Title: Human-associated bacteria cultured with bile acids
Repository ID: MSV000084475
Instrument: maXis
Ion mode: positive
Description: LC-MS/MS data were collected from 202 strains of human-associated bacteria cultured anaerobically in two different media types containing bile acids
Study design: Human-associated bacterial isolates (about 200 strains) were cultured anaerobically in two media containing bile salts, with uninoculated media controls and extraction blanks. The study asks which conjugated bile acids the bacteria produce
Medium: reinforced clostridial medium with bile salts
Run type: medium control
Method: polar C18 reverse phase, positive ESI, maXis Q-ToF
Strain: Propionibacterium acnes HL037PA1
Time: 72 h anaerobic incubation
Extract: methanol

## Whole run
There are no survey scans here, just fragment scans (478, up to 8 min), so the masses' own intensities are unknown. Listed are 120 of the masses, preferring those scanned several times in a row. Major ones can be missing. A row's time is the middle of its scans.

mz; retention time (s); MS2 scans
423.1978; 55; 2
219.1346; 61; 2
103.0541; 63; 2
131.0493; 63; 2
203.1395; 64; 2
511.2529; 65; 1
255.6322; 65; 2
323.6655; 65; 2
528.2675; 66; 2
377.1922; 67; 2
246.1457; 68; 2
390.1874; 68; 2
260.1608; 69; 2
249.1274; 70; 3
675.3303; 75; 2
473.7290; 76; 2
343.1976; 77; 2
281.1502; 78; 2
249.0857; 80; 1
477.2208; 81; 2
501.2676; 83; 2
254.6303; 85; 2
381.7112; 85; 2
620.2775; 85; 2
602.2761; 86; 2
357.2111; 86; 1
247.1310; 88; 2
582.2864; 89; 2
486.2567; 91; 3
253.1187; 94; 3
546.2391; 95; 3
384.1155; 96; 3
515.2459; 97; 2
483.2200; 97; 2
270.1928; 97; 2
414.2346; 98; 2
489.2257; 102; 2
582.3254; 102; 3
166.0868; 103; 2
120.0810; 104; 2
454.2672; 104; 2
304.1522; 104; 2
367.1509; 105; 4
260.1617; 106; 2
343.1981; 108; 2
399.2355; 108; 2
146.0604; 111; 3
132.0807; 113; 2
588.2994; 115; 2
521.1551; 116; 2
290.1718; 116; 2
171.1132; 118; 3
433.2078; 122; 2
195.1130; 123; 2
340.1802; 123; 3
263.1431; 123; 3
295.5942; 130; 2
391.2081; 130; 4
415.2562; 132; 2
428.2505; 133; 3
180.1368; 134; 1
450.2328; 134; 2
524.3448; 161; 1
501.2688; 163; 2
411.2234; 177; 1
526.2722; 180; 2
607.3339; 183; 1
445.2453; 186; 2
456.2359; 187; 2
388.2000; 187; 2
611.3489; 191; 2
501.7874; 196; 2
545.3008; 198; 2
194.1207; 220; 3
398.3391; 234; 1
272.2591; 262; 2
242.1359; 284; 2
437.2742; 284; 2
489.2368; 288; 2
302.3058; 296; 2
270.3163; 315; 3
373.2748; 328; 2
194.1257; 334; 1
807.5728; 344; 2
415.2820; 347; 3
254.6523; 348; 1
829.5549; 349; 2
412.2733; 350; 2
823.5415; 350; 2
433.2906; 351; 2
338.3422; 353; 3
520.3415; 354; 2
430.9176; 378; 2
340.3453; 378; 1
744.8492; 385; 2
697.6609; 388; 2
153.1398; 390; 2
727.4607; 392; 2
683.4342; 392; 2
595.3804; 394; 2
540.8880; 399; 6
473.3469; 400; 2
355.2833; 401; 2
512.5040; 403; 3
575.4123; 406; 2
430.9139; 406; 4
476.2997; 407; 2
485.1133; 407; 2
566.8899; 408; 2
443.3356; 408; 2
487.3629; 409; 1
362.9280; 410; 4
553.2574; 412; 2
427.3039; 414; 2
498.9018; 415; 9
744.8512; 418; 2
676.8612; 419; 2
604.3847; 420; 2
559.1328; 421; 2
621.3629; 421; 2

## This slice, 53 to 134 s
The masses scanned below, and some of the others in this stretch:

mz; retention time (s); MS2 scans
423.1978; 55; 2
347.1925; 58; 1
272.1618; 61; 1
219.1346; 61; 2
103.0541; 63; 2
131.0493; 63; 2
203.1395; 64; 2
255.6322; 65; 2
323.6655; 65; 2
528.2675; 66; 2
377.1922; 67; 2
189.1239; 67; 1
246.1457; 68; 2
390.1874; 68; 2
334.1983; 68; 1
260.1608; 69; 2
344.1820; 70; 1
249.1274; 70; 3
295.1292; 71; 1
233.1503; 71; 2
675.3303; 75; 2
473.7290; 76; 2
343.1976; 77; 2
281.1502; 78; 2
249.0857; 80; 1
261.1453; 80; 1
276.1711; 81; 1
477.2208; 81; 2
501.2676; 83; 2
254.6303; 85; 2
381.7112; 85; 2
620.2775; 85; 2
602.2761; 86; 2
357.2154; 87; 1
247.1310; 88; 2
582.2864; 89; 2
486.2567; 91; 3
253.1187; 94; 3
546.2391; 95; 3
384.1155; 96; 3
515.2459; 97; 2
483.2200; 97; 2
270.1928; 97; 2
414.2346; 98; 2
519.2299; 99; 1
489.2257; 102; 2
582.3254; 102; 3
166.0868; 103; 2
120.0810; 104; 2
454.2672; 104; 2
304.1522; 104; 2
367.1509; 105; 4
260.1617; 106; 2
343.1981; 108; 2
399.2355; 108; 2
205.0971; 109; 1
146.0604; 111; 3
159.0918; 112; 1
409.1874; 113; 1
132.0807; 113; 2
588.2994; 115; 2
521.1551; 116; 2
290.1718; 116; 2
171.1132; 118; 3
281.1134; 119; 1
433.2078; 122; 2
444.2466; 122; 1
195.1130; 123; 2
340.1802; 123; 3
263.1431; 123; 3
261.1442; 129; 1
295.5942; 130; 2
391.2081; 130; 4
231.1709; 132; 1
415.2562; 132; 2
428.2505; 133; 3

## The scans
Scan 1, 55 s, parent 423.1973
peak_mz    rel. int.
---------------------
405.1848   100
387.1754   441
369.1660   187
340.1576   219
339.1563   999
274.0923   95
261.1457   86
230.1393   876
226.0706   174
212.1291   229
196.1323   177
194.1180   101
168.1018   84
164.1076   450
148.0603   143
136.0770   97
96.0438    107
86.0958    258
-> Likely formula C17H30N2O10 ([M+H]+, ion C17H31N2O10+). Estimated probability 0.94.
Annotated peaks:
- m/z 86.0958 C5H12N+
- m/z 96.0438 C5H6NO+
- m/z 148.0603 C5H10NO4+
- m/z 164.1076 C10H14NO+
- m/z 168.1018 C9H14NO2+
- m/z 194.1180 C11H16NO2+
- m/z 196.1323 C11H18NO2+
- m/z 212.1291 C11H18NO3+
- m/z 226.0706 C10H12NO5+
- m/z 230.1393 C11H20NO4+
- m/z 261.1457 C11H21N2O5+
- m/z 274.0923 C11H16NO7+
- m/z 339.1563 C16H23N2O6+
- m/z 369.1660 C17H25N2O7+ loss of 3 H2O
- m/z 387.1754 C17H27N2O8+ loss of 2 H2O
- m/z 405.1848 C17H29N2O9+ loss of H2O
Candidates for C17H30N2O10 [M+H]+, with the chance of each:
- N-Fructosyl isoleucylglutamate, CCC(C)C(NCC1(O)OCC(O)C(O)C1O)C(=O)NC(CCC(=O)O)C(=O)O, p=0.14
- CC(C)CC(NCC(=O)C(O)C(O)C(O)CO)C(=O)NC(CCC(=O)O)C(=O)O (in silico), p=0.10
- not listed, p=0.76

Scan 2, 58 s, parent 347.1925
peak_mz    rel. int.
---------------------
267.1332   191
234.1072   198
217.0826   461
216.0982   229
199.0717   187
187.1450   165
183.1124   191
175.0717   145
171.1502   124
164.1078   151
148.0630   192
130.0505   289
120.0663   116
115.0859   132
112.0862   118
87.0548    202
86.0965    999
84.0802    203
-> Likely formula C14H26N4O6 ([M+H]+, ion C14H27N4O6+). Estimated probability 0.97.
Annotated peaks:
- m/z 84.0802 C5H10N+
- m/z 86.0965 C5H12N+
- m/z 87.0548 C3H7N2O+
- m/z 112.0862 C5H10N3+
- m/z 115.0859 C5H11N2O+
- m/z 120.0663 C4H10NO3+
- m/z 130.0505 C5H8NO3+
- m/z 148.0630 C8H8N2O+•
- m/z 164.1078 C10H14NO+
- m/z 175.0717 C6H11N2O4+
- m/z 183.1124 C9H15N2O2+
- m/z 187.1450 C9H19N2O2+
- m/z 199.0717 C8H11N2O4+
- m/z 216.0982 C8H14N3O4+
- m/z 217.0826 C8H13N2O5+
- m/z 234.1072 C8H16N3O5+
- m/z 267.1332 C13H19N2O4+
Candidates for C14H26N4O6 [M+H]+, with the chance of each:
- Ile-Asn-Thr, CCC(C)C(N)C(=O)NC(CC(N)=O)C(=O)NC(C(=O)O)C(C)O, p=0.11
- Leu-Asn-Thr, CC(C)CC(N)C(=O)NC(CC(N)=O)C(=O)NC(C(=O)O)C(C)O, p=0.09
- not listed, p=0.80

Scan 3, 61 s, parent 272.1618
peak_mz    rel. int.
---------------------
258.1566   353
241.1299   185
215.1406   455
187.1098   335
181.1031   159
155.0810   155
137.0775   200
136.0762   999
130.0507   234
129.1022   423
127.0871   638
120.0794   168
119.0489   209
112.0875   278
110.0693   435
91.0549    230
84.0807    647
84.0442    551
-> Ion formula C12H22N3O4+; adduct and structure open. Estimated probability 0.99.
Annotated peaks:
- m/z 84.0442 C4H6NO+
- m/z 84.0807 C5H10N+
- m/z 91.0549 C7H7+
- m/z 112.0875 C5H10N3+
- m/z 119.0489 C8H7O+
- m/z 127.0871 C6H11N2O+
- m/z 129.1022 C6H13N2O+
- m/z 130.0507 C5H8NO3+
- m/z 136.0762 C8H10NO+
- m/z 155.0810 C7H11N2O2+
- m/z 187.1098 C11H13N3+•
Candidates for C12H21N3O4 [M+H]+, with the chance of each:
- Gly-Pro-Val, CC(C)C(NC(=O)C1CCCN1C(=O)CN)C(=O)O, p=0.22
- not listed, p=0.78

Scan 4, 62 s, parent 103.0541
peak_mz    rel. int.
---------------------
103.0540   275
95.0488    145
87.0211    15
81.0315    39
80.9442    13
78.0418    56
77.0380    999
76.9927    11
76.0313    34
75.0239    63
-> Ion formula C8H7+; adduct and structure open. Estimated probability 0.99.
Annotated peaks:
- m/z 77.0380 C6H5+ loss of C2H2
- m/z 103.0540 precursor

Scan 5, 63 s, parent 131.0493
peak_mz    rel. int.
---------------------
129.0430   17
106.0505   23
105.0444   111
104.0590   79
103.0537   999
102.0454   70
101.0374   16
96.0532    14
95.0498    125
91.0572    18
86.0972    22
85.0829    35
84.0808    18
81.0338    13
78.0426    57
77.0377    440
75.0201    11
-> Ion formula C9H7O+; adduct and structure open. Estimated probability 1.00.
Annotated peaks:
- m/z 77.0377 C6H5+ loss of C3H2O
- m/z 103.0537 C8H7+ loss of CO

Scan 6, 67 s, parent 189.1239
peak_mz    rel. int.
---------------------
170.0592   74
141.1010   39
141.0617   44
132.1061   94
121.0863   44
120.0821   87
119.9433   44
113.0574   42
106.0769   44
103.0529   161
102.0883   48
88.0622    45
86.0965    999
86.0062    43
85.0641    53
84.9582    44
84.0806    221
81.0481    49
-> Likely formula C8H16N2O3 ([M+H]+, ion C8H17N2O3+). Estimated probability 0.93.
Annotated peaks:
- m/z 84.0806 C5H10N+
- m/z 85.0641 C5H9O+
- m/z 86.0965 C5H12N+
- m/z 121.0863 C5H13O3+ loss of C3H4N2
Candidates for C8H16N2O3 [M+H]+, with the chance of each:
- Gly-Leu, CC(C)CC(NC(=O)CN)C(=O)O, p=0.08
- Gly-Ile, CCC(C)C(NC(=O)CN)C(=O)O, p=0.06
- H-Gly-NLE-OH, CCCCC(NC(=O)CN)C(=O)O, p=0.04
- not listed, p=0.82

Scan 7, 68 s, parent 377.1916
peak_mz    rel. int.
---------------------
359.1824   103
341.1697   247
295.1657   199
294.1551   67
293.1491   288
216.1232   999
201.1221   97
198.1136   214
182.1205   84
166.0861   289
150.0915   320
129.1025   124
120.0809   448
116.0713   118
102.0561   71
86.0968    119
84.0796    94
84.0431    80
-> Likely formula C16H28N2O8 ([M+H]+, ion C16H29N2O8+). Estimated probability 0.96.
Annotated peaks:
- m/z 86.0968 C5H12N+
- m/z 116.0713 C5H10NO2+
- m/z 120.0809 C8H10N+
- m/z 129.1025 C6H13N2O+
- m/z 150.0915 C9H12NO+
- m/z 166.0861 C9H12NO2+
- m/z 198.1136 C10H16NO3+
- m/z 216.1232 C10H18NO4+
- m/z 293.1491 C15H21N2O4+
- m/z 295.1657 C15H23N2O4+
- m/z 341.1697 C16H25N2O6+ loss of 2 H2O
- m/z 359.1824 C16H27N2O7+ loss of H2O

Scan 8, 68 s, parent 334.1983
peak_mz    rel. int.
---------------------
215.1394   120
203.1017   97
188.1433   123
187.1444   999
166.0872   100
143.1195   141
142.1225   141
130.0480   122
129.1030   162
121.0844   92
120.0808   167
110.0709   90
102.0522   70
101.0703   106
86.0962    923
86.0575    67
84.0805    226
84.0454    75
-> Likely formula C14H27N3O6 ([M+H]+, ion C14H28N3O6+). Estimated probability 0.96.
Annotated peaks:
- m/z 84.0805 C5H10N+
- m/z 86.0962 C5H12N+
- m/z 101.0703 C4H9N2O+
- m/z 110.0709 C5H8N3+
- m/z 120.0808 C8H10N+
- m/z 129.1030 C6H13N2O+
- m/z 142.1225 C8H16NO+
- m/z 166.0872 C9H12NO2+
- m/z 187.1444 C9H19N2O2+
- m/z 188.1433 C13H18N+
- m/z 203.1017 C8H15N2O4+
- m/z 215.1394 C10H19N2O3+
Candidates for C14H27N3O6 [M+H]+, with the chance of each:
- Leu-Thr-Thr, CC(C)CC(N)C(=O)NC(C(=O)NC(C(=O)O)C(C)O)C(C)O, p=0.15
- Ile-Thr-Thr, CCC(C)C(N)C(=O)NC(C(=O)NC(C(=O)O)C(C)O)C(C)O, p=0.09
- not listed, p=0.76

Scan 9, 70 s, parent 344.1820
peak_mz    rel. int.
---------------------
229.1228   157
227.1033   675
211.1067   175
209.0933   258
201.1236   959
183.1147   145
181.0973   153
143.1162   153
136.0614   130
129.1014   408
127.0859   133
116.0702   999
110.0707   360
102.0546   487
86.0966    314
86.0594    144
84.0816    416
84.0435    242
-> Likely formula C15H25N3O6 ([M+H]+, ion C15H26N3O6+). Estimated probability 0.96.
Annotated peaks:
- m/z 84.0435 C4H6NO+
- m/z 84.0816 C5H10N+
- m/z 86.0594 C4H8NO+
- m/z 86.0966 C5H12N+
- m/z 102.0546 C4H8NO2+
- m/z 110.0707 C5H8N3+
- m/z 116.0702 C5H10NO2+
- m/z 127.0859 C6H11N2O+
- m/z 129.1014 C6H13N2O+
- m/z 136.0614 C4H10NO4+
- m/z 181.0973 C9H13N2O2+
- m/z 201.1236 C9H17N2O3+
- m/z 209.0933 C10H13N2O3+
- m/z 211.1067 C10H15N2O3+
- m/z 227.1033 C10H15N2O4+
Candidates for C15H25N3O6 [M+H]+, with the chance of each:
- Glu-Val-Pro, CC(C)C(NC(=O)C(N)CCC(=O)O)C(=O)N1CCCC1C(=O)O, p=0.47
- Val-Glu-Pro, CC(C)C(N)C(=O)NC(CCC(=O)O)C(=O)N1CCCC1C(=O)O, p=0.03
- not listed, p=0.50

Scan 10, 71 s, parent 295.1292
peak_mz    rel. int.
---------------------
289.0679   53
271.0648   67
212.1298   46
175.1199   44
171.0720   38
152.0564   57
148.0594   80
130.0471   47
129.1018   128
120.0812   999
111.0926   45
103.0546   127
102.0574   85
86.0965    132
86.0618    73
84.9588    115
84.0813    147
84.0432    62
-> Likely formula C14H18N2O5 ([M+H]+, ion C14H19N2O5+). Estimated probability 0.95.
Annotated peaks:
- m/z 84.0813 C5H10N+
- m/z 86.0965 C5H12N+
- m/z 103.0546 C8H7+
- m/z 111.0926 C6H11N2+
- m/z 120.0812 C8H10N+
- m/z 129.1018 C6H13N2O+

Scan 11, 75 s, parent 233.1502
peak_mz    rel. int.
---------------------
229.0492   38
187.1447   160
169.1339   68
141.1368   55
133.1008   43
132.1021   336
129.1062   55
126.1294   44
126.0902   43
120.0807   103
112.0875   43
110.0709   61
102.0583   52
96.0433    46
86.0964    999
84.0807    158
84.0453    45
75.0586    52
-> Likely formula C10H20N2O4 ([M+H]+, ion C10H21N2O4+). Estimated probability 0.94.
Annotated peaks:
- m/z 84.0453 C4H6NO+
- m/z 84.0807 C5H10N+
- m/z 86.0964 C5H12N+
- m/z 120.0807 C8H10N+
- m/z 132.1021 C6H14NO2+
- m/z 169.1339 C9H17N2O+ loss of CH2O2 + H2O
- m/z 187.1447 C9H19N2O2+ loss of CH2O2
Candidates for C10H20N2O4 [M+H]+, with the chance of each:
- Threonylleucine, CC(C)CC(NC(=O)C(N)C(C)O)C(=O)O, p=0.06
- Thr-Ile, CCC(C)C(NC(=O)C(N)C(C)O)C(=O)O, p=0.04
- not listed, p=0.90

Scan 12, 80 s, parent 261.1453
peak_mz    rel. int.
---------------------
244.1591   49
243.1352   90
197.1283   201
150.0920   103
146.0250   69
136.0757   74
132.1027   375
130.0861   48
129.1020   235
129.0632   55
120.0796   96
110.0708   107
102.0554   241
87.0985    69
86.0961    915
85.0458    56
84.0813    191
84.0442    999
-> Likely formula C11H20N2O5 ([M+H]+, ion C11H21N2O5+). Estimated probability 0.96.
Annotated peaks:
- m/z 84.0442 C4H6NO+
- m/z 84.0813 C5H10N+
- m/z 86.0961 C5H12N+
- m/z 102.0554 C4H8NO2+
- m/z 129.1020 C6H13N2O+
- m/z 130.0861 C6H12NO2+
- m/z 132.1027 C6H14NO2+
- m/z 136.0757 C8H10NO+
- m/z 150.0920 C9H12NO+
- m/z 197.1283 C10H17N2O2+ loss of CH2O2 + H2O
- m/z 243.1352 C11H19N2O4+ loss of H2O
Candidates for C11H20N2O5 [M+H]+, with the chance of each:
- Glu-Leu, CC(C)CC(NC(=O)C(N)CCC(=O)O)C(=O)O, p=0.50
- glutamylisoleucine, CCC(C)C(NC(=O)C(N)CCC(=O)O)C(=O)O, p=0.04
- not listed, p=0.46

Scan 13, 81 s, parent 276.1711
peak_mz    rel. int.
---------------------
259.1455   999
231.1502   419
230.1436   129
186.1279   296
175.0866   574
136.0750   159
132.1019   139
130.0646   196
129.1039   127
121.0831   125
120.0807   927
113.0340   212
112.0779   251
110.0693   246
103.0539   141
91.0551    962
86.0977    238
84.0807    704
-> Ion formula C15H22N3O2+; adduct and structure open. Estimated probability 1.00.
Annotated peaks:
- m/z 84.0807 C5H10N+
- m/z 91.0551 C7H7+
- m/z 103.0539 C8H7+
- m/z 113.0340 C4H5N2O2+
- m/z 120.0807 C8H10N+
- m/z 130.0646 C9H8N+
- m/z 132.1019 C6H14NO2+
- m/z 136.0750 C8H10NO+
- m/z 175.0866 C10H11N2O+
- m/z 186.1279 C13H16N+ loss of C2H6N2O2
- m/z 231.1502 C14H19N2O+ loss of CH3NO
- m/z 259.1455 C15H19N2O2+ loss of NH3
Candidates for C15H21N3O2 [M+H]+, with the chance of each:
- 3-(4-aminobutyl)-6-benzylpiperazine-2,5-dione, NCCCCC1NC(=O)C(Cc2ccccc2)NC1=O, p=0.41
- not listed, p=0.59

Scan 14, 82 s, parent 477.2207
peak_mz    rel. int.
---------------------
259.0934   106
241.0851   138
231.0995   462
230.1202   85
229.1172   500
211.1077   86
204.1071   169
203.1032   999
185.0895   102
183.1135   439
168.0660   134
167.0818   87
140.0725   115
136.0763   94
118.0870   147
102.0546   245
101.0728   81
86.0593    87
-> Likely formula C19H32N4O10 ([M+H]+, ion C19H33N4O10+). Estimated probability 0.95.
Annotated peaks:
- m/z 86.0593 C4H8NO+
- m/z 102.0546 C4H8NO2+
- m/z 118.0870 C5H12NO2+
- m/z 136.0763 C8H10NO+
- m/z 167.0818 C8H11N2O2+
- m/z 168.0660 C8H10NO3+
- m/z 183.1135 C9H15N2O2+
- m/z 203.1032 C8H15N2O4+
- m/z 211.1077 C10H15N2O3+
- m/z 229.1172 C10H17N2O4+
- m/z 231.0995 C12H13N3O2+•
- m/z 241.0851 C15H13O3+
- m/z 259.0934 C10H15N2O6+
Candidates for C19H32N4O10 [M+H]+, with the chance of each:
- CC(C)C(NC(=O)C(CCC(=O)O)NC(=O)C(CCC(=O)O)NC(=O)C(N)C(C)O)C(=O)O (in silico), p=0.14
- not listed, p=0.86

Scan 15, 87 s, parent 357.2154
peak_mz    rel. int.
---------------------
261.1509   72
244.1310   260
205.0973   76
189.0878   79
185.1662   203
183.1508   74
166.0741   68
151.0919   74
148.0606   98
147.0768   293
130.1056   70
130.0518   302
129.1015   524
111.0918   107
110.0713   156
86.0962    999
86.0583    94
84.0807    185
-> Likely formula C16H28N4O5 ([M+H]+, ion C16H29N4O5+). Estimated probability 0.93.
Annotated peaks:
- m/z 84.0807 C5H10N+
- m/z 86.0962 C5H12N+
- m/z 110.0713 C5H8N3+
- m/z 111.0918 C6H11N2+
- m/z 129.1015 C6H13N2O+
- m/z 130.0518 C8H6N2+•
- m/z 147.0768 C5H11N2O3+
- m/z 148.0606 C5H10NO4+
- m/z 189.0878 C7H13N2O4+
Candidates for C16H28N4O5 [M+H]+, with the chance of each:
- Leu-Pro-Gln, CC(C)CC(N)C(=O)N1CCCC1C(=O)NC(CCC(N)=O)C(=O)O, p=0.18
- Ile-Pro-Gln, CCC(C)C(N)C(=O)N1CCCC1C(=O)NC(CCC(N)=O)C(=O)O, p=0.15
- not listed, p=0.67

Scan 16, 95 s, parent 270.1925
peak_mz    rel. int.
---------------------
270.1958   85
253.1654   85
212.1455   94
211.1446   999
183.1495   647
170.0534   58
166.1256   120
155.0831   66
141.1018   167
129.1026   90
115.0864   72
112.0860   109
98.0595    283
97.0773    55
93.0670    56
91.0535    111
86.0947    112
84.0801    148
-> Likely formula C12H23N5O2 ([M+H]+, ion C12H24N5O2+). Estimated probability 0.74. Likely class: Carboxylic acids and derivatives.
Annotated peaks:
- m/z 84.0801 C5H10N+
- m/z 91.0535 C7H7+
- m/z 98.0595 C5H8NO+
- m/z 112.0860 C5H10N3+
- m/z 115.0864 C5H11N2O+
- m/z 129.1026 C6H13N2O+
- m/z 141.1018 C7H13N2O+
- m/z 183.1495 C10H19N2O+ loss of C2H5N3O
- m/z 211.1446 C11H19N2O2+ loss of CH5N3
- m/z 253.1654 C12H21N4O2+ loss of NH3
Candidates for C12H23N5O2 [M+H]+, with the chance of each:
- cyclo(L-Leu-Arg), CC(C)CC1NC(=O)C(CCCNC(=N)N)NC1=O, p=0.39
- CCC(C)C1NC(=O)C(CCCNC(=N)N)NC1=O (in silico), p=0.06
- not listed, p=0.55

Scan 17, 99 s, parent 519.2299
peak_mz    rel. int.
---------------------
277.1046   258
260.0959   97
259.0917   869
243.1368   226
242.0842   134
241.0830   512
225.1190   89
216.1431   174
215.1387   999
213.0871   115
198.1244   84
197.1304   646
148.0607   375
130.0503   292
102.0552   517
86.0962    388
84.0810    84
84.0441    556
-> Likely formula C21H34N4O11 ([M+H]+, ion C21H35N4O11+). Estimated probability 0.98.
Annotated peaks:
- m/z 84.0441 C4H6NO+
- m/z 84.0810 C5H10N+
- m/z 86.0962 C5H12N+
- m/z 102.0552 C4H8NO2+
- m/z 130.0503 C5H8NO3+
- m/z 148.0607 C5H10NO4+
- m/z 198.1244 C9H16N3O2+
- m/z 213.0871 C9H13N2O4+
- m/z 215.1387 C10H19N2O3+
- m/z 225.1190 C6H17N4O5+
- m/z 241.0830 C10H13N2O5+
- m/z 259.0917 C10H15N2O6+
- m/z 277.1046 C10H17N2O7+
Candidates for C21H34N4O11 [M+H]+, with the chance of each:
- CC(C)CC(NC(=O)C(N)CCC(=O)O)C(=O)NC(CCC(=O)O)C(=O)NC(CCC(=O)O)C(=O)O (in silico), p=0.15
- not listed, p=0.85

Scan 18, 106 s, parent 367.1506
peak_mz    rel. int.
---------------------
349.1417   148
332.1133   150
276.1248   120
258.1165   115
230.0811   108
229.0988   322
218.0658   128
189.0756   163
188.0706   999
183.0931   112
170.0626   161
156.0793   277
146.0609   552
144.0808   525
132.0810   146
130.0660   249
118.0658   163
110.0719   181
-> C17H22N2O7, [M+H]+: 1-beta-D-Glucopyranosyl-L-tryptophan or an isomer (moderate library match). C(O)C1OC(n2cc(CC(N)C(=O)O)c3ccccc32)C(O)C(O)C1O.
Annotated peaks:
- m/z 118.0658 C8H8N+
- m/z 130.0660 C9H8N+
- m/z 132.0810 C9H10N+
- m/z 144.0808 C10H10N+
- m/z 146.0609 C9H8NO+
- m/z 188.0706 C11H10NO2+
- m/z 218.0658 C8H12NO6+
- m/z 230.0811 C13H12NO3+
- m/z 332.1133 C17H18NO6+ loss of H2O + NH3

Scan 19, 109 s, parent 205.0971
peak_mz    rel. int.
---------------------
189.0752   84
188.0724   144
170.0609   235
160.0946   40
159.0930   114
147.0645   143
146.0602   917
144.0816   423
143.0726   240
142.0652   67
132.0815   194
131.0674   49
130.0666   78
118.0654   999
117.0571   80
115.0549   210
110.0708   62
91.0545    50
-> Neutral formula C11H12N2O2 ([M+H]+); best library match Tryptophan, SMILES c1(CC(N)C(=O)O)c[nH]c2ccccc12. Isomers are not excluded.
Annotated peaks:
- m/z 91.0545 C7H7+
- m/z 115.0549 C9H7+ loss of C2H6N2O2
- m/z 118.0654 C8H8N+ loss of C3H5NO2
- m/z 132.0815 C9H10N+ loss of C2H3NO2
- m/z 142.0652 C10H8N+ loss of CH5NO2
- m/z 143.0726 C10H9N+•
- m/z 144.0816 C10H10N+ loss of CH3NO2
- m/z 146.0602 C9H8NO+ loss of C2H5NO
- m/z 170.0609 C11H8NO+ loss of H2O + NH3

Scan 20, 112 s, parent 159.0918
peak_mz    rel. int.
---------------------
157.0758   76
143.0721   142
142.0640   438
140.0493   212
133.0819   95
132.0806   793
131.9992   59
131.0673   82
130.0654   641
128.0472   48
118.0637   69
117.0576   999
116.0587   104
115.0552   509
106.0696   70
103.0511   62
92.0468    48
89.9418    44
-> Likely formula C10H10N2 ([M+H]+, ion C10H11N2+). Estimated probability 0.93. Likely class: Indoles and derivatives.
Annotated peaks:
- m/z 115.0552 C9H7+ loss of CH4N2
- m/z 117.0576 C8H7N+•
- m/z 130.0654 C9H8N+ loss of CH3N
- m/z 132.0806 C9H10N+ loss of HCN
- m/z 143.0721 C10H9N+•
Candidates for C10H10N2 [M+H]+, with the chance of each:
- 1,2,3,4-tetrahydropyrrolo[2,3-b]indole, c1ccc2c3c([nH]c2c1)NCC3, p=0.39
- 3-(aziridin-2-yl)-1H-indole, c1ccc2c(C3CN3)c[nH]c2c1, p=0.10
- 2-(1H-indol-3-yl)ethanimine, N=CCc1c[nH]c2ccccc12, p=0.06
- not listed, p=0.45

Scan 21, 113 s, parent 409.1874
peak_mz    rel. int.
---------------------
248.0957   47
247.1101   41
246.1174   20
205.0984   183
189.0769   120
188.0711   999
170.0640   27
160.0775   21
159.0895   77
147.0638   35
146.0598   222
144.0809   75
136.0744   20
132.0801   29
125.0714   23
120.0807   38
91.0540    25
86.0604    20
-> Elutes with scan 19, and together they fit one molecule, C11H12N2O2, as [M+H]+ there and [2M+H]+ here. That would make the ion C22H25N4O4+.
Annotated peaks:
- m/z 144.0809 C10H10N+
- m/z 146.0598 C9H8NO+
- m/z 188.0711 C11H10NO2+

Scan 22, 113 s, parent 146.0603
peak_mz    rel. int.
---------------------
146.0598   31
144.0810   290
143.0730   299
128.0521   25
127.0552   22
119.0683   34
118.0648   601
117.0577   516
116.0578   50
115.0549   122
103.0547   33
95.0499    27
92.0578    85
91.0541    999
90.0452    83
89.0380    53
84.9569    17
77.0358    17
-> Ion formula C9H8NO+; adduct and structure open. Estimated probability 1.00.
Annotated peaks:
- m/z 89.0380 C7H5+ loss of C2H3NO
- m/z 91.0541 C7H7+ loss of C2HNO
- m/z 117.0577 C8H7N+•
- m/z 118.0648 C8H8N+ loss of CO
- m/z 146.0598 precursor

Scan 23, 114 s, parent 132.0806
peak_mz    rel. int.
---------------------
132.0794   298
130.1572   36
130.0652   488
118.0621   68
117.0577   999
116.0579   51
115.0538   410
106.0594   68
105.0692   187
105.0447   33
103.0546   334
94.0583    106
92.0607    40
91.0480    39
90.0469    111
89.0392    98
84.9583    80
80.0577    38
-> Ion formula C9H10N+; adduct and structure open. Possibly formed in the source. Estimated probability 1.00.
Annotated peaks:
- m/z 89.0392 C7H5+ loss of C2H5N
- m/z 90.0469 C7H6+•
- m/z 103.0546 C8H7+ loss of CH3N
- m/z 105.0692 C8H9+ loss of HCN
- m/z 115.0538 C9H7+ loss of NH3
- m/z 117.0577 C8H7N+•
- m/z 132.0794 precursor

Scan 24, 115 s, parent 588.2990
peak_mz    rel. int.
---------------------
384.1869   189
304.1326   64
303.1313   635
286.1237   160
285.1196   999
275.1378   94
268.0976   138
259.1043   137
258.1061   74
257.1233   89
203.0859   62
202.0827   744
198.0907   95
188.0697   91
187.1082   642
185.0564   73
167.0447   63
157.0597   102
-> Likely formula C24H41N7O10 ([M+H]+, ion C24H42N7O10+). Estimated probability 0.95. Likely class: Carboxylic acids and derivatives.
Annotated peaks:
- m/z 167.0447 C7H7N2O3+
- m/z 187.1082 C8H15N2O3+
- m/z 188.0697 C11H10NO2+
- m/z 198.0907 C13H12NO+
- m/z 259.1043 C9H15N4O5+
- m/z 268.0976 C16H14NO3+

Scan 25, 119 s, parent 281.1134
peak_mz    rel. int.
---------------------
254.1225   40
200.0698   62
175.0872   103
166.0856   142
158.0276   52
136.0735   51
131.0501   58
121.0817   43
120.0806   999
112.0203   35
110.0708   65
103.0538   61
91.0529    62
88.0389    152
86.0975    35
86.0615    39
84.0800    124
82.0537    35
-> Formula C13H16N2O5, ion [M+H]+. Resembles Asp-Phe (NC(CC(=O)O)C(O)=NC(Cc1ccccc1)C(=O)O) but not peak for peak; possibly an isomer.
Annotated peaks:
- m/z 88.0389 C3H6NO2+
- m/z 103.0538 C8H7+
- m/z 120.0806 C8H10N+
- m/z 131.0501 C9H7O+
- m/z 166.0856 C9H12NO2+
- m/z 175.0872 C10H11N2O+
- m/z 200.0698 C12H10NO2+

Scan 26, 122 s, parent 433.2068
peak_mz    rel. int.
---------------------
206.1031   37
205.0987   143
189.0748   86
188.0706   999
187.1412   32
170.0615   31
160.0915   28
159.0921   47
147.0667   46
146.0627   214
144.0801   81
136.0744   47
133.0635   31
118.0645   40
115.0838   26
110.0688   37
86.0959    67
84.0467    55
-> Likely formula C21H28N4O6 ([M+H]+, ion C21H29N4O6+). Estimated probability 0.93.
Annotated peaks:
- m/z 86.0959 C5H12N+
- m/z 144.0801 C10H10N+
- m/z 159.0921 C10H11N2+
- m/z 188.0706 C11H10NO2+

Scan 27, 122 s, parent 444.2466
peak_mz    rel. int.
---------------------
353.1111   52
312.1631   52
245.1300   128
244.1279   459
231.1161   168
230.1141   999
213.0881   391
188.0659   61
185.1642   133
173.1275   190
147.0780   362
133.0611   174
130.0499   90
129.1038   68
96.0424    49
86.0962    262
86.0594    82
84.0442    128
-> Likely formula C19H33N5O7 ([M+H]+, ion C19H34N5O7+). Estimated probability 0.91.
Annotated peaks:
- m/z 84.0442 C4H6NO+
- m/z 86.0594 C4H8NO+
- m/z 86.0962 C5H12N+
- m/z 130.0499 C5H8NO3+
- m/z 133.0611 C4H9N2O3+
- m/z 173.1275 C8H17N2O2+
- m/z 185.1642 C10H21N2O+
- m/z 188.0659 C6H10N3O4+
- m/z 213.0881 C9H13N2O4+
- m/z 230.1141 C9H16N3O4+
- m/z 244.1279 C10H18N3O4+

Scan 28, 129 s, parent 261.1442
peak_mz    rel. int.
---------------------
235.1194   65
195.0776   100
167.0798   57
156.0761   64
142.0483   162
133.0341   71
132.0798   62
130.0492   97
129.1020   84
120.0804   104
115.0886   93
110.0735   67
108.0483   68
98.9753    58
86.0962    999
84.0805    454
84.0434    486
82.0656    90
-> Likely formula C11H20N2O5 ([M+H]+, ion C11H21N2O5+). Estimated probability 0.94.
Annotated peaks:
- m/z 82.0656 C5H8N+
- m/z 84.0434 C4H6NO+
- m/z 84.0805 C5H10N+
- m/z 86.0962 C5H12N+
- m/z 120.0804 C8H10N+
- m/z 129.1020 C6H13N2O+
- m/z 130.0492 C5H8NO3+
- m/z 132.0798 C9H10N+
Candidates for C11H20N2O5 [M+H]+, with the chance of each:
- gamma-Glutamylleucine, CC(C)CC(NC(=O)CCC(N)C(=O)O)C(=O)O, p=0.23
- gamma-Glu-Ile, CCC(C)C(NC(=O)CCC(N)C(=O)O)C(=O)O, p=0.16
- Glu-Leu, CC(C)CC(NC(=O)C(N)CCC(=O)O)C(=O)O, p=0.04
- not listed, p=0.57

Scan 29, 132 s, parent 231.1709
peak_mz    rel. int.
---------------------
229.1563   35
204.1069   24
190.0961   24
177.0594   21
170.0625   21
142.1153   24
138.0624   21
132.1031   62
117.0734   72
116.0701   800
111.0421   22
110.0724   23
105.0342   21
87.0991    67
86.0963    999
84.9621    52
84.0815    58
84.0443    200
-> Likely formula C11H22N2O3 ([M+H]+, ion C11H23N2O3+). Estimated probability 0.94.
Annotated peaks:
- m/z 84.0443 C4H6NO+
- m/z 84.0815 C5H10N+
- m/z 86.0963 C5H12N+
- m/z 116.0701 C5H10NO2+

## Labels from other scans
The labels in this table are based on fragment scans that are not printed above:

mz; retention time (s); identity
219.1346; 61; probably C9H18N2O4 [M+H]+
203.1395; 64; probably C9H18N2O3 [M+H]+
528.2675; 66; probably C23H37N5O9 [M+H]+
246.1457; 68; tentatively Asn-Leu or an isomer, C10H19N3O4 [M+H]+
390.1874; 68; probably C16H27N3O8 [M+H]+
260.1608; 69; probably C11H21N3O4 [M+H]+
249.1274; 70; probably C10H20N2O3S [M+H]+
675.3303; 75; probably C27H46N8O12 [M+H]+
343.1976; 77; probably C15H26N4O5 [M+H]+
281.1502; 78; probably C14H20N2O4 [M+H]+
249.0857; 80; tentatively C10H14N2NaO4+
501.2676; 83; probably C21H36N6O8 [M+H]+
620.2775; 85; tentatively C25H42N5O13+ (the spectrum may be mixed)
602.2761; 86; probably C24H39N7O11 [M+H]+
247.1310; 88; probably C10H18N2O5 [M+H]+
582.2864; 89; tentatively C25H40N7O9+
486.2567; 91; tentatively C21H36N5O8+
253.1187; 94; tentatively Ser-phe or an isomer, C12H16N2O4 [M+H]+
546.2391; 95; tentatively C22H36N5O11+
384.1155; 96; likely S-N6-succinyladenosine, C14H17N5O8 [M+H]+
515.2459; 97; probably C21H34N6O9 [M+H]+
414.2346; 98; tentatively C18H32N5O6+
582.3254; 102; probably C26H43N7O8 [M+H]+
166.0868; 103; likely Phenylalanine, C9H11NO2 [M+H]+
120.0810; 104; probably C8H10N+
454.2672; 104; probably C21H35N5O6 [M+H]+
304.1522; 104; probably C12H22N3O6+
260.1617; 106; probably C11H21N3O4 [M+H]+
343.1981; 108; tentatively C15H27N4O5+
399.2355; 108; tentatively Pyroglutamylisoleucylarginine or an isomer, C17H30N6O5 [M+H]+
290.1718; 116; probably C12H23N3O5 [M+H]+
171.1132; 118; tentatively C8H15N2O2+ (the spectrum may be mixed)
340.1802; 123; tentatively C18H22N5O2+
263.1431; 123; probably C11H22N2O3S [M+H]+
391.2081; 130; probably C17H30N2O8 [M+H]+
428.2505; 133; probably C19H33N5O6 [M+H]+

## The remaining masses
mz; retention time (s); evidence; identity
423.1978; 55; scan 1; probably C17H30N2O10 [M+H]+
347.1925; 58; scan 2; probably C14H26N4O6 [M+H]+
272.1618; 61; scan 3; C12H22N3O4+
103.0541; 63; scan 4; C8H7+
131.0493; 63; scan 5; C9H7O+
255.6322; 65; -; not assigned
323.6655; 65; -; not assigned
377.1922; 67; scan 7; probably C16H28N2O8 [M+H]+
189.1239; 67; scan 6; probably C8H16N2O3 [M+H]+
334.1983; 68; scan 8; probably C14H27N3O6 [M+H]+
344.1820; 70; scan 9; probably C15H25N3O6 [M+H]+
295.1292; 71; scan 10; probably C14H18N2O5 [M+H]+
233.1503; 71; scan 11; probably C10H20N2O4 [M+H]+
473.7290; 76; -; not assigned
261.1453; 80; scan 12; probably C11H20N2O5 [M+H]+
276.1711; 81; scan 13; C15H22N3O2+
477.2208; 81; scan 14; probably C19H32N4O10 [M+H]+
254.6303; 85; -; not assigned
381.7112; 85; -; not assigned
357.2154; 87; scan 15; probably C16H28N4O5 [M+H]+
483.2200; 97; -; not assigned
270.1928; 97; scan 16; probably C12H23N5O2 [M+H]+
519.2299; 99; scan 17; probably C21H34N4O11 [M+H]+
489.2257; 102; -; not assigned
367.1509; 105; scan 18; tentatively 1-beta-D-Glucopyranosyl-L-tryptophan or an isomer, C17H22N2O7 [M+H]+
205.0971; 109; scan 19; putatively Tryptophan, C11H12N2O2 [M+H]+
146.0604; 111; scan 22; C9H8NO+
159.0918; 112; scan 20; probably C10H10N2 [M+H]+
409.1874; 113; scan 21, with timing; probably [2M+H]+ of the molecule that gives 205.0971 (putatively Tryptophan)
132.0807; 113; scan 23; C9H10N+
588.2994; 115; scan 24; probably C24H41N7O10 [M+H]+
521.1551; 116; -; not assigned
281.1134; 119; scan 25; tentatively Asp-Phe or an isomer, C13H16N2O5 [M+H]+
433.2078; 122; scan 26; probably C21H28N4O6 [M+H]+
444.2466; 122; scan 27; probably C19H33N5O7 [M+H]+
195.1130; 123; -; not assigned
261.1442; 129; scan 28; probably C11H20N2O5 [M+H]+
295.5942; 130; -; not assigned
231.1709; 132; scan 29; probably C11H22N2O3 [M+H]+
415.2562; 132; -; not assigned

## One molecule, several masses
- At 109 s, 2 masses probably come from one molecule, putatively Tryptophan (C11H12N2O2): 205.0971 [M+H]+ and 409.1874 [2M+H]+.